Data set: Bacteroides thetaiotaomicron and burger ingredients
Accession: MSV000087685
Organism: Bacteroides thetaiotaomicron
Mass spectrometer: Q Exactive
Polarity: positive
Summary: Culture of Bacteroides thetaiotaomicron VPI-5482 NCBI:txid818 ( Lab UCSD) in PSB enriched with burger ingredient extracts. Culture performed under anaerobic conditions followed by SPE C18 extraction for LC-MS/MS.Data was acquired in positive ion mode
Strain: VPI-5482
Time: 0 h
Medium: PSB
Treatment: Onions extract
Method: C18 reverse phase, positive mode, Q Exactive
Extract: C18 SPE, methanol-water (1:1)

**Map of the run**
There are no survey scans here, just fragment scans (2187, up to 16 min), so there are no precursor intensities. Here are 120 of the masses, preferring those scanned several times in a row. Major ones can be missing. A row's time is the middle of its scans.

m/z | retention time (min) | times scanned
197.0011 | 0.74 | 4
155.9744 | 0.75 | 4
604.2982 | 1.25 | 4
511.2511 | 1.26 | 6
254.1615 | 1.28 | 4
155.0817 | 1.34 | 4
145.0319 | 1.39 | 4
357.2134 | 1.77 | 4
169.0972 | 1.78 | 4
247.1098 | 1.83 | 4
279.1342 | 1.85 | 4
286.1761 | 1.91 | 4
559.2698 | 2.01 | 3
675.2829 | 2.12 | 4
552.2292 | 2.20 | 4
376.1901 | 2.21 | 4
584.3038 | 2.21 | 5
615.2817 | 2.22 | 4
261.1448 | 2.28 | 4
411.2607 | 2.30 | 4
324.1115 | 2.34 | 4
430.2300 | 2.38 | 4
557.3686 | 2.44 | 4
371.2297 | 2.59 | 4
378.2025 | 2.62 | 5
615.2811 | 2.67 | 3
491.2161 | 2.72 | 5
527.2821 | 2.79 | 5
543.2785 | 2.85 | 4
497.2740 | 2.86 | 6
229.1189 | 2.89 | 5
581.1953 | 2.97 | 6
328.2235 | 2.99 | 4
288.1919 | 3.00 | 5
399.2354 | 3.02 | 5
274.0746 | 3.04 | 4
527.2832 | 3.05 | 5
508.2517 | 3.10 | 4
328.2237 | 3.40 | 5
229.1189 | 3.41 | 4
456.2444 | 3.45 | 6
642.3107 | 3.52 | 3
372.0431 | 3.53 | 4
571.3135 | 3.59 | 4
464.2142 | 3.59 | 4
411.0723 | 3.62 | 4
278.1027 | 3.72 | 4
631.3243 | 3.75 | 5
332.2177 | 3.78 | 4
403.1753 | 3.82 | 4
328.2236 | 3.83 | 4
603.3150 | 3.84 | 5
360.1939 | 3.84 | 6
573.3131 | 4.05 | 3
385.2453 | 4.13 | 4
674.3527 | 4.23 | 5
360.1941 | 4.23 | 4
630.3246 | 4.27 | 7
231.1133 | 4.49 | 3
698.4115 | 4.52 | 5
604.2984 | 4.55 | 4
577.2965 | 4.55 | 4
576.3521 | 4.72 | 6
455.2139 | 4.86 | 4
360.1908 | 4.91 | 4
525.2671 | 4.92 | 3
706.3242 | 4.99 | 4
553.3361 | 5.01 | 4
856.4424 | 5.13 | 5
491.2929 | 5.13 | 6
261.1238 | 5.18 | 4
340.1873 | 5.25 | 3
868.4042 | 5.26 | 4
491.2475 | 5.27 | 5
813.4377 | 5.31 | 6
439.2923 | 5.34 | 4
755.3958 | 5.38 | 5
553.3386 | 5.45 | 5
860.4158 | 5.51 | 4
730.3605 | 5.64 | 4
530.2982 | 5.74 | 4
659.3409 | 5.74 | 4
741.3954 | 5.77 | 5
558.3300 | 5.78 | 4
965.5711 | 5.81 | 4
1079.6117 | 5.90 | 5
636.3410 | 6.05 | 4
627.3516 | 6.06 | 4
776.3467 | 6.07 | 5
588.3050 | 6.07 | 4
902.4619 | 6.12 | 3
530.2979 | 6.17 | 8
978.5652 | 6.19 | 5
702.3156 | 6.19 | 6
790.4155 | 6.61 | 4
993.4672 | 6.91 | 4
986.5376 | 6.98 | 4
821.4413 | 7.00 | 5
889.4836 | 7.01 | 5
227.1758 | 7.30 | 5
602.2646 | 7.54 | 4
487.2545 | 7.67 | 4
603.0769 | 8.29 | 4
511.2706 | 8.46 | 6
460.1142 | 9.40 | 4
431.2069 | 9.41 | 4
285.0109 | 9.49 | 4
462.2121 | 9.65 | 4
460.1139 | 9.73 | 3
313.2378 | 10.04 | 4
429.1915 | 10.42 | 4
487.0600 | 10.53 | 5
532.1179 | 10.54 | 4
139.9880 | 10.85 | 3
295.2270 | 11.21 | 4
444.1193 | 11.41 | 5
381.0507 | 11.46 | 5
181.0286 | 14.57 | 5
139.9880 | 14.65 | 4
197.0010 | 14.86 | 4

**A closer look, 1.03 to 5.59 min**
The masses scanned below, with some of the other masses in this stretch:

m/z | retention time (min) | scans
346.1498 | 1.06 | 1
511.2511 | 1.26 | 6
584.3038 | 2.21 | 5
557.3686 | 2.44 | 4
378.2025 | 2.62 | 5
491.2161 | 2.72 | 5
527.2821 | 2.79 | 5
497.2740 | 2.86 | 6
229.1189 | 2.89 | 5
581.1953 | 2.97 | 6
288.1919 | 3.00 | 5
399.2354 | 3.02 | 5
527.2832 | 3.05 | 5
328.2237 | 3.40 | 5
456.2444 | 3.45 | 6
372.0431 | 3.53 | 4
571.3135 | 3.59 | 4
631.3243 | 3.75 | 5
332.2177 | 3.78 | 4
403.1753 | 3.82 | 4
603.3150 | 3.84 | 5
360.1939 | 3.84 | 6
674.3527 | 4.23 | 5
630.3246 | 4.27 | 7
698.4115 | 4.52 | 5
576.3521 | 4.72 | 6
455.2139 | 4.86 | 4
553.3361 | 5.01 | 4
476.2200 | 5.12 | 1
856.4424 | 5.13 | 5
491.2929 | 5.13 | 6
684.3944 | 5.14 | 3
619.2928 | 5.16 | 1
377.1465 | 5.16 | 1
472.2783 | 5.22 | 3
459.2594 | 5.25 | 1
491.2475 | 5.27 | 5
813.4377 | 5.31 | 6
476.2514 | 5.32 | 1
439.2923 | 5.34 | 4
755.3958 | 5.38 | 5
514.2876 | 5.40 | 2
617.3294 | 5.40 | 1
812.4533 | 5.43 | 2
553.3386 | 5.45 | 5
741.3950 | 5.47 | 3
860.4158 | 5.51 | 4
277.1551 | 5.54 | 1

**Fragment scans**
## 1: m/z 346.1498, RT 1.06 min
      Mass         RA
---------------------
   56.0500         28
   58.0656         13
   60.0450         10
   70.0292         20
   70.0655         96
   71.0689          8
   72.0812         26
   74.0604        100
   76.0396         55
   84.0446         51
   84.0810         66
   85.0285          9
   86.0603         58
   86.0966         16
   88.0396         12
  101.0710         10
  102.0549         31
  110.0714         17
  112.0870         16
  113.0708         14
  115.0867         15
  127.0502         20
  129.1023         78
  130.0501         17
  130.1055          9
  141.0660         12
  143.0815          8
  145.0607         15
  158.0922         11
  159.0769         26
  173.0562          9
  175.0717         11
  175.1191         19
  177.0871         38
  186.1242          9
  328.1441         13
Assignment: Best ion formula, uncertain: C15H24NO8+. (p = 0.78).
Peak formulas, by exact mass: 130.0501: C5H8NO3+; 102.0549: C4H8NO2+; 88.0396: C3H6NO2+; 86.0966: C5H12N+; 86.0603: C4H8NO+; 85.0285: C4H5O2+; 84.0810: C5H10N+; 84.0446: C4H6NO+; 76.0396: C2H6NO2+; 74.0604: C3H8NO+; 72.0812: C4H10N+; 70.0655: C4H8N+; 70.0292: C3H4NO+; 60.0450: C2H6NO+; 58.0656: C3H8N+; 56.0500: C3H6N+

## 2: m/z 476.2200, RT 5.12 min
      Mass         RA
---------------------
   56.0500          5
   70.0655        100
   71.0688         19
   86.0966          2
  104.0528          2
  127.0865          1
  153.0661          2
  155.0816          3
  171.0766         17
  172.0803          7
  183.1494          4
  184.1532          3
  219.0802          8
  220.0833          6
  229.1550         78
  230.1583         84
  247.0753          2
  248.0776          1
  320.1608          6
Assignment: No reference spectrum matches. No formula scored well. Low-mass fragments fit 171.0766 C7H11N2O3+, 70.0655 C4H8N+.

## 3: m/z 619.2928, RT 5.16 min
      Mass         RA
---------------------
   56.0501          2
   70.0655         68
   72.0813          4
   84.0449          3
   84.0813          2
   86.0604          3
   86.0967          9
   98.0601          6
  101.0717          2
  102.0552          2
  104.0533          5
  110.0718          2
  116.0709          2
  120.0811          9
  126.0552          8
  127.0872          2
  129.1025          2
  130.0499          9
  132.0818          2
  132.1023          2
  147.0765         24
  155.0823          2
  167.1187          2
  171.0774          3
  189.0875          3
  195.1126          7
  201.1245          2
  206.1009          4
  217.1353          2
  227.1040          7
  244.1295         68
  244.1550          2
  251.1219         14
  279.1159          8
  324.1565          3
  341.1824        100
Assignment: Ion C29H43N6O7S+, likely [M+H]+ of C29H42N6O7S; structure open. (p = 0.99). Likely class: Polypeptides.
Structure candidates for C29H42N6O7S [M+H]+, most likely first: CSCCC(N)C(=O)NC(Cc1ccccc1)C(=O)N1CCCC1C(=O)N1CCCC1C(=O)NC(CCC(N)=O)C(=O)O (in silico), p=23%; not listed, p=77%
Peak formulas, by exact mass: 341.1824: C15H25N4O5+; 279.1159: C14H19N2O2S+; 251.1219: C13H19N2OS+; 244.1295: C10H18N3O4+; 227.1040: C11H11N6+; 195.1126: C10H15N2O2+; 147.0765: C5H11N2O3+; 130.0499: C5H8NO3+; 126.0552: C6H8NO2+; 120.0811: C8H10N+; 104.0533: C4H10NS+; 98.0601: C5H8NO+; 86.0967: C5H12N+; 70.0655: C4H8N+

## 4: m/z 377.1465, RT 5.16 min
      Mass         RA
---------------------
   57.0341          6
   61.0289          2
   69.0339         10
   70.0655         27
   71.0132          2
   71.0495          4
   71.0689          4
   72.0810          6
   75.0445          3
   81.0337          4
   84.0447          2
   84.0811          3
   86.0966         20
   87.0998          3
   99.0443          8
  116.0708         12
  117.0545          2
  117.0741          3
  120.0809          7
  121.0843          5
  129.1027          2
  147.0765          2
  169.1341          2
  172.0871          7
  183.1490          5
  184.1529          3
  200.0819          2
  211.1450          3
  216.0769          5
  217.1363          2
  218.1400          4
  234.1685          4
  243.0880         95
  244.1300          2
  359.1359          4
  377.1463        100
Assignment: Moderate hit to Riboflavin, Cc1cc2nc3c(O)nc(=O)nc-3n(CC(O)C(O)C(O)CO)c2cc1C; C17H20N4O6 as [M+H]+. The formula is firmer than the structure.
Peak formulas, by exact mass: 377.1463: C17H21N4O6+ precursor; 359.1359: C17H19N4O5+; 243.0880: C12H11N4O2+; 216.0769: C11H10N3O2+; 200.0819: C11H10N3O+; 172.0871: C10H10N3+; 117.0545: C5H9O3+; 99.0443: C5H7O2+; 81.0337: C5H5O+; 75.0445: C3H7O2+; 71.0495: C4H7O+; 71.0132: C3H3O2+; 69.0339: C4H5O+; 61.0289: C2H5O2+; 57.0341: C3H5O+

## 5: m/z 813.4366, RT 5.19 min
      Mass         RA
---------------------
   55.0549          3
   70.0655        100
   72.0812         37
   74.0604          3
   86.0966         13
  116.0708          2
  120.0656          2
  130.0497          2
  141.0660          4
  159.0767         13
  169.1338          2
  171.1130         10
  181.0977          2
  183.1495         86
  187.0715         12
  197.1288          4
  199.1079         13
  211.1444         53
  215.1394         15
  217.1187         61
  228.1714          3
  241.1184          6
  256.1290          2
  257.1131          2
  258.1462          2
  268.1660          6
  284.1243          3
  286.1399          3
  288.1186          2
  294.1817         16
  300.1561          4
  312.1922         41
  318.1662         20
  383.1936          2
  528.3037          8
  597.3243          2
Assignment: Ion C36H61N8O13+, likely [M+H]+ of C36H60N8O13; structure open. (p = 0.98). Likely class: Polypeptides.
Peak formulas, by exact mass: 318.1662: C13H24N3O6+; 312.1922: C15H26N3O4+; 294.1817: C15H24N3O3+; 268.1660: C13H22N3O3+; 241.1184: C11H17N2O4+; 217.1187: C9H17N2O4+; 215.1394: C10H19N2O3+; 211.1444: C11H19N2O2+; 199.1079: C9H15N2O3+; 187.0715: C7H11N2O4+; 183.1495: C10H19N2O+; 171.1130: C8H15N2O2+; 159.0767: C6H11N2O3+; 141.0660: C6H9N2O2+; 86.0966: C5H12N+; 72.0812: C4H10N+; 70.0655: C4H8N+

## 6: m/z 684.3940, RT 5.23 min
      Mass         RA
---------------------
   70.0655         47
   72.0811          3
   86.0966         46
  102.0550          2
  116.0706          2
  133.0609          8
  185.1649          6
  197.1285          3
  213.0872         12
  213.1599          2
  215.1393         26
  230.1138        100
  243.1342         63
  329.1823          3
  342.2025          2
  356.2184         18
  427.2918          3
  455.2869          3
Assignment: Ion formula C31H54N7O10+; adduct and structure open. (p = 0.98). Likely class: Carboxylic acids and derivatives.
Peak formulas, by exact mass: 356.2184: C17H30N3O5+; 243.1342: C11H19N2O4+; 230.1138: C9H16N3O4+; 215.1393: C10H19N2O3+; 213.0872: C9H13N2O4+; 185.1649: C10H21N2O+; 133.0609: C4H9N2O3+; 86.0966: C5H12N+; 70.0655: C4H8N+

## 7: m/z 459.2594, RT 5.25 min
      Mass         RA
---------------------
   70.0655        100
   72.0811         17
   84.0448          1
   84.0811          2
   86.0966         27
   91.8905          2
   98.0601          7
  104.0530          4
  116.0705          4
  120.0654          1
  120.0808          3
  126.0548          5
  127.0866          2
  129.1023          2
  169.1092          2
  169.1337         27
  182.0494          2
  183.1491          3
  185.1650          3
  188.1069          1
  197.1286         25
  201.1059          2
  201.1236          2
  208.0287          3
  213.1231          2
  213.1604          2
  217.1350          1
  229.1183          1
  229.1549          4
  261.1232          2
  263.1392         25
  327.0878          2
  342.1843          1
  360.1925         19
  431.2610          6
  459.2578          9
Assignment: Ion C24H35N4O5+, likely [M+H]+ of C24H34N4O5; structure open. (p = 0.96).
Structure candidates for C24H34N4O5 [M+H]+, most likely first: CC(C)C(N)C(=O)N1CCCC1C(=O)N1CCCC1C(=O)NC(Cc1ccccc1)C(=O)O (in silico), p=22%; not listed, p=78%
Peak formulas, by exact mass: 459.2578: C24H35N4O5+ precursor; 360.1925: C19H26N3O4+; 263.1392: C14H19N2O3+; 229.1549: C11H21N2O3+; 197.1286: C10H17N2O2+; 169.1337: C9H17N2O+; 126.0548: C6H8NO2+; 116.0705: C5H10NO2+; 98.0601: C5H8NO+; 86.0966: C5H12N+; 72.0811: C4H10N+; 70.0655: C4H8N+

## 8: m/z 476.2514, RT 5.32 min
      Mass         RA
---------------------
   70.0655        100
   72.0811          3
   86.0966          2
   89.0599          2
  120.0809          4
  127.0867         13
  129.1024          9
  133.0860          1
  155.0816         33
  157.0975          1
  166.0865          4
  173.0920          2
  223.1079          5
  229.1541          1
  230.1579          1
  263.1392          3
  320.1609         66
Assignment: Ion C23H34N5O6+, likely [M+H]+ of C23H33N5O6; structure open. (p = 1.00). Likely class: Polypeptides.
Structure candidates for C23H33N5O6 [M+H]+, most likely first: CC(C)C(NC(=O)CN)C(=O)N1CCCC1C(=O)NCC(=O)NC(Cc1ccccc1)C(=O)O (in silico), p=18%; not listed, p=82%
Peak formulas, by exact mass: 320.1609: C16H22N3O4+; 223.1079: C11H15N2O3+; 166.0865: C9H12NO2+; 155.0816: C7H11N2O2+; 129.1024: C6H13N2O+; 127.0867: C6H11N2O+; 120.0809: C8H10N+; 70.0655: C4H8N+

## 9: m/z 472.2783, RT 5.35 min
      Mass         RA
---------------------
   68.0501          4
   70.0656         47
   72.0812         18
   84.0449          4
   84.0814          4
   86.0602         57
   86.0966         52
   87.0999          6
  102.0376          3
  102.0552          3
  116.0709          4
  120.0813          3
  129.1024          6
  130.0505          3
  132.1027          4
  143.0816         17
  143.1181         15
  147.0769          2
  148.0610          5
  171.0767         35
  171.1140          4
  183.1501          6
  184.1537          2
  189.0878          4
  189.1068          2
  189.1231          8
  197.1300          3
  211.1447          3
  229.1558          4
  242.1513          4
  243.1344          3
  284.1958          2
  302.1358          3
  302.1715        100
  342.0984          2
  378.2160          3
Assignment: Ion C21H38N5O7+, likely [M+H]+ of C21H37N5O7; structure open. (p = 0.93).
Peak formulas, by exact mass: 302.1715: C13H24N3O5+; 189.1231: C8H17N2O3+; 189.0878: C7H13N2O4+; 183.1501: C10H19N2O+; 171.1140: C8H15N2O2+; 171.0767: C7H11N2O3+; 143.1181: C7H15N2O+; 143.0816: C6H11N2O2+; 129.1024: C6H13N2O+; 86.0966: C5H12N+; 86.0602: C4H8NO+; 72.0812: C4H10N+; 70.0656: C4H8N+

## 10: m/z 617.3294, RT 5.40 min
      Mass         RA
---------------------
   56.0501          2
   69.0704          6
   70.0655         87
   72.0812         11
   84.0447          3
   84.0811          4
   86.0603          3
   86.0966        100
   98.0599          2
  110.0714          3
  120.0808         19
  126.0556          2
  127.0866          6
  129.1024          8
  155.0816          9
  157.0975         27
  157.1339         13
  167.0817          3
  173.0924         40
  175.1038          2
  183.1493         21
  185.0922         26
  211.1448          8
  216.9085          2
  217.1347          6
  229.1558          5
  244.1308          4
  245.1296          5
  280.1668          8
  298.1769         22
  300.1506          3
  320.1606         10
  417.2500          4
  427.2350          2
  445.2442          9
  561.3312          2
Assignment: Ion C30H45N6O8+, likely [M+H]+ of C30H44N6O8; structure open. (p = 0.97).
Structure candidates for C30H44N6O8 [M+H]+, most likely first: CCC(C)C(NC(=O)C1CCCN1C(=O)C(N)CO)C(=O)NC(Cc1ccccc1)C(=O)N1CCCC1C(=O)NCC(=O)O (in silico), p=22%; not listed, p=78%
Peak formulas, by exact mass: 445.2442: C23H33N4O5+; 320.1606: C16H22N3O4+; 298.1769: C14H24N3O4+; 280.1668: C14H22N3O3+; 245.1296: C14H17N2O2+; 229.1558: C11H21N2O3+; 217.1347: C13H17N2O+; 211.1448: C11H19N2O2+; 185.0922: C8H13N2O3+; 183.1493: C10H19N2O+; 173.0924: C7H13N2O3+; 157.1339: C8H17N2O+; 157.0975: C7H13N2O2+; 155.0816: C7H11N2O2+; 129.1024: C6H13N2O+; 127.0866: C6H11N2O+; 120.0808: C8H10N+; 86.0966: C5H12N+; 72.0812: C4H10N+; 70.0655: C4H8N+; 69.0704: C5H9+

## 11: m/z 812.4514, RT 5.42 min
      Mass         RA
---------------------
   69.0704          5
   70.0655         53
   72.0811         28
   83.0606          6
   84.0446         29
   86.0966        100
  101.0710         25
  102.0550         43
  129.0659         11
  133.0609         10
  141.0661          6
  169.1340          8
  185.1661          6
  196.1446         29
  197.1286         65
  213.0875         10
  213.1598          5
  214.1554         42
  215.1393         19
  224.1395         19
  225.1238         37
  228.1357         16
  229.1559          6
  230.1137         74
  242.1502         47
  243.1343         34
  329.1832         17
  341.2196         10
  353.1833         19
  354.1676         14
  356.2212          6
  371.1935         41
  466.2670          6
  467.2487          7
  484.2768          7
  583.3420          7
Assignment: Ion C36H62N9O12+, likely [M+H]+ of C36H61N9O12; structure open. (p = 0.98).
Peak formulas, by exact mass: 583.3420: C22H47N8O10+; 467.2487: C21H39O11+; 466.2670: C22H36N5O6+; 354.1676: C17H20N7O2+; 243.1343: C11H19N2O4+; 242.1502: C11H20N3O3+; 230.1137: C9H16N3O4+; 229.1559: C11H21N2O3+; 225.1238: C11H17N2O3+; 224.1395: C11H18N3O2+; 215.1393: C10H19N2O3+; 214.1554: C10H20N3O2+; 213.1598: C11H21N2O2+; 213.0875: C9H13N2O4+; 197.1286: C10H17N2O2+; 196.1446: C10H18N3O+; 169.1340: C9H17N2O+; 141.0661: C6H9N2O2+; 133.0609: C4H9N2O3+; 129.0659: C5H9N2O2+; 102.0550: C4H8NO2+; 101.0710: C4H9N2O+; 86.0966: C5H12N+; 84.0446: C4H6NO+; 83.0606: C4H7N2+; 72.0811: C4H10N+; 70.0655: C4H8N+; 69.0704: C5H9+

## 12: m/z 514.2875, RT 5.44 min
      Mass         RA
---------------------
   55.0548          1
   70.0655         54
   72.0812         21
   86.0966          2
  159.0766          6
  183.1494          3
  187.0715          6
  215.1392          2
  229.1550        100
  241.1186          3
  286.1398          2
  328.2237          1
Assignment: Ion formula C23H40N5O8+; adduct and structure open. (p = 0.99).
Peak formulas, by exact mass: 229.1550: C11H21N2O3+; 187.0715: C7H11N2O4+; 159.0766: C6H11N2O3+; 72.0812: C4H10N+; 70.0655: C4H8N+

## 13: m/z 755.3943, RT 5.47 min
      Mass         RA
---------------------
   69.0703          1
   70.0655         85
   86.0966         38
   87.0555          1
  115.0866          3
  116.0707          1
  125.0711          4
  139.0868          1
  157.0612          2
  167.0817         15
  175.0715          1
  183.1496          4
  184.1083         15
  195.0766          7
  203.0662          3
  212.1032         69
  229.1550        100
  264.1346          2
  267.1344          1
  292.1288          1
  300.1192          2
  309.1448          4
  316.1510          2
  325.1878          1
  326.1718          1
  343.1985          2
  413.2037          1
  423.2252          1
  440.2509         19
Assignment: Ion C33H55N8O12+, likely [M+H]+ of C33H54N8O12; structure open. (p = 0.99).
Structure candidates for C33H54N8O12 [M+H]+, most likely first: CCC(C)C(NC(=O)C1CCCN1C(=O)C(CC(N)=O)NC(=O)C1CCCN1C(=O)C(NC(=O)C(CC(=O)O)NC(=O)C(N)CO)C(C)CC)C(=O)O (in silico), p=10%; not listed, p=90%
Peak formulas, by exact mass: 229.1550: C11H21N2O3+; 212.1032: C9H14N3O3+; 195.0766: C9H11N2O3+; 184.1083: C8H14N3O2+; 167.0817: C8H11N2O2+; 86.0966: C5H12N+; 70.0655: C4H8N+

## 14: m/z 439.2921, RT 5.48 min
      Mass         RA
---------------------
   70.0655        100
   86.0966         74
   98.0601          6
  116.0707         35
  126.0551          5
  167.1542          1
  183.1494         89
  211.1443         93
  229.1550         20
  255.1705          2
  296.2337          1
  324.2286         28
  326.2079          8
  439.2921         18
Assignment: Ion C22H39N4O5+, likely [M+H]+ of C22H38N4O5; structure open. (p = 0.97).
Structure candidates for C22H38N4O5 [M+H]+, most likely first: CC(C)CC(N)C(=O)N1CCCC1C(=O)NC(CC(C)C)C(=O)N1CCCC1C(=O)O (in silico), p=7%; CCC(C)C(N)C(=O)N1CCCC1C(=O)NC(CC(C)C)C(=O)N1CCCC1C(=O)O (in silico), p=4%; CCC(C)C(NC(=O)C1CCCN1C(=O)C(N)CC(C)C)C(=O)N1CCCC1C(=O)O (in silico), p=3%; not listed, p=86%
Peak formulas, by exact mass: 439.2921: C22H39N4O5+ precursor; 326.2079: C16H28N3O4+; 324.2286: C17H30N3O3+; 229.1550: C11H21N2O3+; 211.1443: C11H19N2O2+; 183.1494: C10H19N2O+; 126.0551: C6H8NO2+; 116.0707: C5H10NO2+; 98.0601: C5H8NO+; 86.0966: C5H12N+; 70.0655: C4H8N+

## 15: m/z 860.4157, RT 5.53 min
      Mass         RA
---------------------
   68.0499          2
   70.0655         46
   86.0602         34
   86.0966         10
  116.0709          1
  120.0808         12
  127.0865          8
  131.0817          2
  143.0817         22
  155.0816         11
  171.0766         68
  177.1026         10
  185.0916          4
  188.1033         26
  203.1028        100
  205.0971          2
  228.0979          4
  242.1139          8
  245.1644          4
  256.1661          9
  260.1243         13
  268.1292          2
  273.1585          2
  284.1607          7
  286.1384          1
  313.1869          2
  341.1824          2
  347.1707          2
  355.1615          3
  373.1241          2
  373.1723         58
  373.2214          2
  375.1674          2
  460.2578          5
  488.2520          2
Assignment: Ion C39H58N9O13+, likely [M+H]+ of C39H57N9O13; structure open. (p = 0.95).
Peak formulas, by exact mass: 460.2578: C24H30N9O+; 373.1723: C15H25N4O7+; 284.1607: C13H22N3O4+; 260.1243: C10H18N3O5+; 256.1661: C12H22N3O3+; 245.1644: C15H21N2O+; 242.1139: C10H16N3O4+; 228.0979: C9H14N3O4+; 203.1028: C8H15N2O4+; 188.1033: C7H14N3O3+; 177.1026: C10H13N2O+; 171.0766: C7H11N2O3+; 155.0816: C7H11N2O2+; 143.0817: C6H11N2O2+; 127.0865: C6H11N2O+; 120.0808: C8H10N+; 86.0966: C5H12N+; 86.0602: C4H8NO+; 70.0655: C4H8N+

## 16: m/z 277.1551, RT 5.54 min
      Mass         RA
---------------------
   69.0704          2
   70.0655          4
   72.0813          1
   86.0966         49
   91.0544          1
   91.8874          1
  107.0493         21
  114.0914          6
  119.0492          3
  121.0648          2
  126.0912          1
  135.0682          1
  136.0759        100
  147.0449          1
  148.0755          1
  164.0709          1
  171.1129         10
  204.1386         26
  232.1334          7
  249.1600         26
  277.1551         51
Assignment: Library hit: Cyclo(Tyr-Leu); C15H20N2O3; [M+H]+; CC(C)CC1NC(=O)C(Cc2ccc(O)cc2)NC1=O. Stereochemistry is not determined.
Peak formulas, by exact mass: 277.1551: C15H21N2O3+ precursor; 249.1600: C14H21N2O2+; 232.1334: C14H18NO2+; 204.1386: C13H18NO+; 171.1129: C8H15N2O2+; 164.0709: C9H10NO2+; 148.0755: C9H10NO+; 147.0449: C9H7O2+; 136.0759: C8H10NO+; 126.0912: C7H12NO+; 121.0648: C8H9O+; 119.0492: C8H7O+; 114.0914: C6H12NO+; 107.0493: C7H7O+; 91.0544: C7H7+; 86.0966: C5H12N+; 69.0704: C5H9+

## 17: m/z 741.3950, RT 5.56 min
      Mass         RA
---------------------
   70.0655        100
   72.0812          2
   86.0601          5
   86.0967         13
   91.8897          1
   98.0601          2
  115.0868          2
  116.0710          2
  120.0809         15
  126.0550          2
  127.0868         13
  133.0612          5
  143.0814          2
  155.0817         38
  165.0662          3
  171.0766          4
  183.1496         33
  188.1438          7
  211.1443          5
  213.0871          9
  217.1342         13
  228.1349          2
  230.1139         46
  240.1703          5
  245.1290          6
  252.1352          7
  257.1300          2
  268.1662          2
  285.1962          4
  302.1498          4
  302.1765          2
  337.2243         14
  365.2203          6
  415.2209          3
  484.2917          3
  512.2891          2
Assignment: Ion C36H53N8O9+, likely [M+H]+ of C36H52N8O9; structure open. (p = 0.96).
Structure candidates for C36H52N8O9 [M+H]+, most likely first: CCC(C)C(NC(=O)C1CCCN1C(=O)CNC(=O)C1CCCN1C(=O)C(N)Cc1ccccc1)C(=O)N1CCCC1C(=O)NC(CC(N)=O)C(=O)O, p=39%; not listed, p=61%
Peak formulas, by exact mass: 365.2203: C19H25N8+; 337.2243: C17H29N4O3+; 285.1962: C18H25N2O+; 252.1352: C12H18N3O3+; 245.1290: C14H17N2O2+; 240.1703: C12H22N3O2+; 230.1139: C9H16N3O4+; 217.1342: C13H17N2O+; 213.0871: C9H13N2O4+; 211.1443: C11H19N2O2+; 188.1438: C13H18N+; 183.1496: C10H19N2O+; 155.0817: C7H11N2O2+; 133.0612: C4H9N2O3+; 127.0868: C6H11N2O+; 120.0809: C8H10N+; 86.0967: C5H12N+; 86.0601: C4H8NO+; 70.0655: C4H8N+

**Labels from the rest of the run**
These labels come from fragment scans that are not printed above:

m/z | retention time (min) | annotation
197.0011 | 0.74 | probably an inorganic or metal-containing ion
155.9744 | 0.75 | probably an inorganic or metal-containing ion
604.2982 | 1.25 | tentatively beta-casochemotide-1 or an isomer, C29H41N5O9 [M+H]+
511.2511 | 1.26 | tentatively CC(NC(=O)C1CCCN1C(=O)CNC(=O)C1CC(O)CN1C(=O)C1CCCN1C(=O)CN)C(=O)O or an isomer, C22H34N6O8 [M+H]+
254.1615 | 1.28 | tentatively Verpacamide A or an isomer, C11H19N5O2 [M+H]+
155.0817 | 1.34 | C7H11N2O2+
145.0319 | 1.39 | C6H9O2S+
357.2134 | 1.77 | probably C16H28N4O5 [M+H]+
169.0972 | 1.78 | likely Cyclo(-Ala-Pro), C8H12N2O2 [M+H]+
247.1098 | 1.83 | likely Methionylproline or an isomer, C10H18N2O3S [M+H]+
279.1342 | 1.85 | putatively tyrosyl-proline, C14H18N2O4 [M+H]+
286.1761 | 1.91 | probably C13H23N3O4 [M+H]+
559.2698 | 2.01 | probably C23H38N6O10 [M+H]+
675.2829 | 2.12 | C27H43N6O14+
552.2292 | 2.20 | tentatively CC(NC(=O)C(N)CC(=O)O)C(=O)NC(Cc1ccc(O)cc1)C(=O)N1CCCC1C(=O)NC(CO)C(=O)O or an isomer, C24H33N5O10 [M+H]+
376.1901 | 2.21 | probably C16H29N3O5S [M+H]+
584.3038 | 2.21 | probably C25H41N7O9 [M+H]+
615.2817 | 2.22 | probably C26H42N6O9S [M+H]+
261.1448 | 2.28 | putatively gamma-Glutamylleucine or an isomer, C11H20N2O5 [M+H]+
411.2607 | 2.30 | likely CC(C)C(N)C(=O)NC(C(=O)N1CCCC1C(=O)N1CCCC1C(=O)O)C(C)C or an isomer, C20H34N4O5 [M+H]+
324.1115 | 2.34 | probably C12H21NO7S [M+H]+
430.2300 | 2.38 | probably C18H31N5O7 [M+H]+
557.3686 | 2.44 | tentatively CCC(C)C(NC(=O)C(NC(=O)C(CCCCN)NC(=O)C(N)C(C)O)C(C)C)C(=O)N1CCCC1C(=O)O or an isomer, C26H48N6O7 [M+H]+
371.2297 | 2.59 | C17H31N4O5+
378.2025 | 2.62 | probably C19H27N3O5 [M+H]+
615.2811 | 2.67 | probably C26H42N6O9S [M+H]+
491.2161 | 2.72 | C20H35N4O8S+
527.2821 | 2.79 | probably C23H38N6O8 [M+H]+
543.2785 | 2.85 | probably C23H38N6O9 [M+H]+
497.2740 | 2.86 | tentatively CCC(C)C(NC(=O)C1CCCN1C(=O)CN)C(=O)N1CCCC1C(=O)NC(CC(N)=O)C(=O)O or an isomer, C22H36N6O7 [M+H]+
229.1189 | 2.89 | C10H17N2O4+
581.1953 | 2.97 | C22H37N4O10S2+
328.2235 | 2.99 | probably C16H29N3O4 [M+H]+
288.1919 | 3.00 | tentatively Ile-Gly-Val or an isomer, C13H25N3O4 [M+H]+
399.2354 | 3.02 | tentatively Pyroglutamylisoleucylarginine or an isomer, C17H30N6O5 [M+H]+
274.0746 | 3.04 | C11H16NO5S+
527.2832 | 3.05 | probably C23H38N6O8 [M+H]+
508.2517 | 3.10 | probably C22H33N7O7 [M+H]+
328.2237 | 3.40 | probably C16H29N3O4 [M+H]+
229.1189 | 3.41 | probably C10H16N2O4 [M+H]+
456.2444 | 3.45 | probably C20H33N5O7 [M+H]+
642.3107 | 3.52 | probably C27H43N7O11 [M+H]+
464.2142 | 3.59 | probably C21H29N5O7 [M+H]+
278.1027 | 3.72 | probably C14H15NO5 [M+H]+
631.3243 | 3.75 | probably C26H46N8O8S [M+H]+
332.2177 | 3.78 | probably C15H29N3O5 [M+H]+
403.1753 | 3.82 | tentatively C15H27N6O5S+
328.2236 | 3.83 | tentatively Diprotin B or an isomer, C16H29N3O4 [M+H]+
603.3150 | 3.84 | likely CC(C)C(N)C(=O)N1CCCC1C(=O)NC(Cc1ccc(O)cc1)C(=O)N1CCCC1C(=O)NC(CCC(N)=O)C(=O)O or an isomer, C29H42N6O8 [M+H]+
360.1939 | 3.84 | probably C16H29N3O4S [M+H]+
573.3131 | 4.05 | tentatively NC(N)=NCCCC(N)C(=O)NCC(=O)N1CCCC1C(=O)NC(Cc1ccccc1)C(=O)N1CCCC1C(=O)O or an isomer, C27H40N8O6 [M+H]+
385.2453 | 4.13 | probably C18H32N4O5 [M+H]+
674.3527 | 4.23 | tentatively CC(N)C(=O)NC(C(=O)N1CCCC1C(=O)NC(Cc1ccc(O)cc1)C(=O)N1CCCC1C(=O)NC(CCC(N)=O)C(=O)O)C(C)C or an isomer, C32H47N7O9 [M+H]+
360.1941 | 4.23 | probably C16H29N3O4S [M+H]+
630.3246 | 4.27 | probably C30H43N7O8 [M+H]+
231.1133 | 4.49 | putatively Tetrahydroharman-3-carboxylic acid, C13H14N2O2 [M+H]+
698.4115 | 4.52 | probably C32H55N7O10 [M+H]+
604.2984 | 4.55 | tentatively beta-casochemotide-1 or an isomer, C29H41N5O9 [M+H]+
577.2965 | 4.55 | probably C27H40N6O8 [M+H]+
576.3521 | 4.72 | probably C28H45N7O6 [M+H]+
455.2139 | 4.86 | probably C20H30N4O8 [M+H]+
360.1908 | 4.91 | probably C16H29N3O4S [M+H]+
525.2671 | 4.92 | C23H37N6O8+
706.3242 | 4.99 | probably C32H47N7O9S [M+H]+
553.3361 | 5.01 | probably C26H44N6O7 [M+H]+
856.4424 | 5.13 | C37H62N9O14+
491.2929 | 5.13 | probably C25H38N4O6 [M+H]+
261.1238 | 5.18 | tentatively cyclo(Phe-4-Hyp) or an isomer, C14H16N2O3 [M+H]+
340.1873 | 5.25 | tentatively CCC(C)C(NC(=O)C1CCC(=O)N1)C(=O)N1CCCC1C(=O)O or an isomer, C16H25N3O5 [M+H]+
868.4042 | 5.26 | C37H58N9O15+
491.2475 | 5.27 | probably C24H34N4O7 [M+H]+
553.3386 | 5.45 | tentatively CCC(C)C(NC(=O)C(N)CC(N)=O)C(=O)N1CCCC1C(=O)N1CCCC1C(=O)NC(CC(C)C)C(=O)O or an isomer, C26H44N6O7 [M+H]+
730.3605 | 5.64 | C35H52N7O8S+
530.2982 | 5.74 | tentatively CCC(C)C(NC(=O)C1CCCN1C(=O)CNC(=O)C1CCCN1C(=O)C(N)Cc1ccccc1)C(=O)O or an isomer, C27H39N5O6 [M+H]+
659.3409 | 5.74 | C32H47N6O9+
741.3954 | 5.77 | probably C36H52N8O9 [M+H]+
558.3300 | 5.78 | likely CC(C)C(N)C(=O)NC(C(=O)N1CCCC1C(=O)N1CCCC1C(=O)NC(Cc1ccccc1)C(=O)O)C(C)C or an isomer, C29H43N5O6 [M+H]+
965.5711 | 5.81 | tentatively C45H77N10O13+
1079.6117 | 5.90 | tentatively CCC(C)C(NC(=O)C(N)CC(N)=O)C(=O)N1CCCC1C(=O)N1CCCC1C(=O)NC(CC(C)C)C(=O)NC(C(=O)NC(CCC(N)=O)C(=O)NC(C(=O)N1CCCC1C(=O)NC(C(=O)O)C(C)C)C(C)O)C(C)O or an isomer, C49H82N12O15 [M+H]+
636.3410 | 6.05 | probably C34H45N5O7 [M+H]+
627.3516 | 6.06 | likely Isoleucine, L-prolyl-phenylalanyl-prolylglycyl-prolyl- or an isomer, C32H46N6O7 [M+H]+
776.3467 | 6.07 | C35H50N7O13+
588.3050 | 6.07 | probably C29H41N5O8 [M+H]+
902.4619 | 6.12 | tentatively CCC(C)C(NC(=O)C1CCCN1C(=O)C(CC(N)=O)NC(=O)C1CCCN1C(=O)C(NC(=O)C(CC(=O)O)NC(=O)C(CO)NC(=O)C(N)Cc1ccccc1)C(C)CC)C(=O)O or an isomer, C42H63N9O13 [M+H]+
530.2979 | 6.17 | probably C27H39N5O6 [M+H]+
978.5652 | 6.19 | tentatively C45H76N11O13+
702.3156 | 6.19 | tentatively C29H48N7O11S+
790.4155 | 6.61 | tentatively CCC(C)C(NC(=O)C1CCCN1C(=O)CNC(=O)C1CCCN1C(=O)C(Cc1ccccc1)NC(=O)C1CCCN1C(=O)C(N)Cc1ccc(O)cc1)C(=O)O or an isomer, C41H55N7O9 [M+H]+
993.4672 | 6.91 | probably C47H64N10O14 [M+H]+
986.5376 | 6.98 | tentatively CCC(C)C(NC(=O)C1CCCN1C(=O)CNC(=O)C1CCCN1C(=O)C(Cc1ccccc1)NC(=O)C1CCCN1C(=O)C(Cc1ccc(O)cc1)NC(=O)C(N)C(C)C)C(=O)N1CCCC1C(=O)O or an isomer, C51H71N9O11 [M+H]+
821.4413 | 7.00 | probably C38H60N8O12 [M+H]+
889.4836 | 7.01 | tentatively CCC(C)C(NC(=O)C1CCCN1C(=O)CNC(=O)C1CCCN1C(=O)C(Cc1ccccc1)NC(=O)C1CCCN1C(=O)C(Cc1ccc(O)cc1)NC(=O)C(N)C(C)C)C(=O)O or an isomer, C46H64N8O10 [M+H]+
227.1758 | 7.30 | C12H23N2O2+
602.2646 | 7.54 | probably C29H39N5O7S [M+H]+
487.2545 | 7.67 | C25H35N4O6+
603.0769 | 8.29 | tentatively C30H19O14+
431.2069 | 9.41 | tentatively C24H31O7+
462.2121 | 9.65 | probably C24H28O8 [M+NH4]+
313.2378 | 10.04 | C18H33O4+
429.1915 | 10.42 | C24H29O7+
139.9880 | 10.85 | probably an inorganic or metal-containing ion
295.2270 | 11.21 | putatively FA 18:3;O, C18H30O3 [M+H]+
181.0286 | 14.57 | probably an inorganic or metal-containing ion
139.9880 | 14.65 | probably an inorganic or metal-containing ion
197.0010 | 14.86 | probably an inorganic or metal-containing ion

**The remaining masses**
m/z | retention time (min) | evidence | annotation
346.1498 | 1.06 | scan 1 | tentatively C15H24NO8+
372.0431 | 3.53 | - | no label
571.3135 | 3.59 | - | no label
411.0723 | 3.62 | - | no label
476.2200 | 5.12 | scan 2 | no label
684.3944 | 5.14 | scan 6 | C31H54N7O10+
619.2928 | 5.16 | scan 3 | probably C29H42N6O7S [M+H]+
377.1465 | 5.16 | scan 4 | tentatively Riboflavin or an isomer, C17H20N4O6 [M+H]+
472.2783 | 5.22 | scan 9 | probably C21H37N5O7 [M+H]+
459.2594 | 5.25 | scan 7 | probably C24H34N4O5 [M+H]+
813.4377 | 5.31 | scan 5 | probably C36H60N8O13 [M+H]+
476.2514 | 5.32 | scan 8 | probably C23H33N5O6 [M+H]+
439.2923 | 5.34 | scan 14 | probably C22H38N4O5 [M+H]+
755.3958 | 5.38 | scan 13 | probably C33H54N8O12 [M+H]+
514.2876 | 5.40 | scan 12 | C23H40N5O8+
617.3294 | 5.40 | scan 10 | probably C30H44N6O8 [M+H]+
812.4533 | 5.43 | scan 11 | probably C36H61N9O12 [M+H]+
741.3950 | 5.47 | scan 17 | probably C36H52N8O9 [M+H]+
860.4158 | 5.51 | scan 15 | probably C39H57N9O13 [M+H]+
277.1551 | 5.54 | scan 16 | putatively Cyclo(Tyr-Leu) or an isomer, C15H20N2O3 [M+H]+
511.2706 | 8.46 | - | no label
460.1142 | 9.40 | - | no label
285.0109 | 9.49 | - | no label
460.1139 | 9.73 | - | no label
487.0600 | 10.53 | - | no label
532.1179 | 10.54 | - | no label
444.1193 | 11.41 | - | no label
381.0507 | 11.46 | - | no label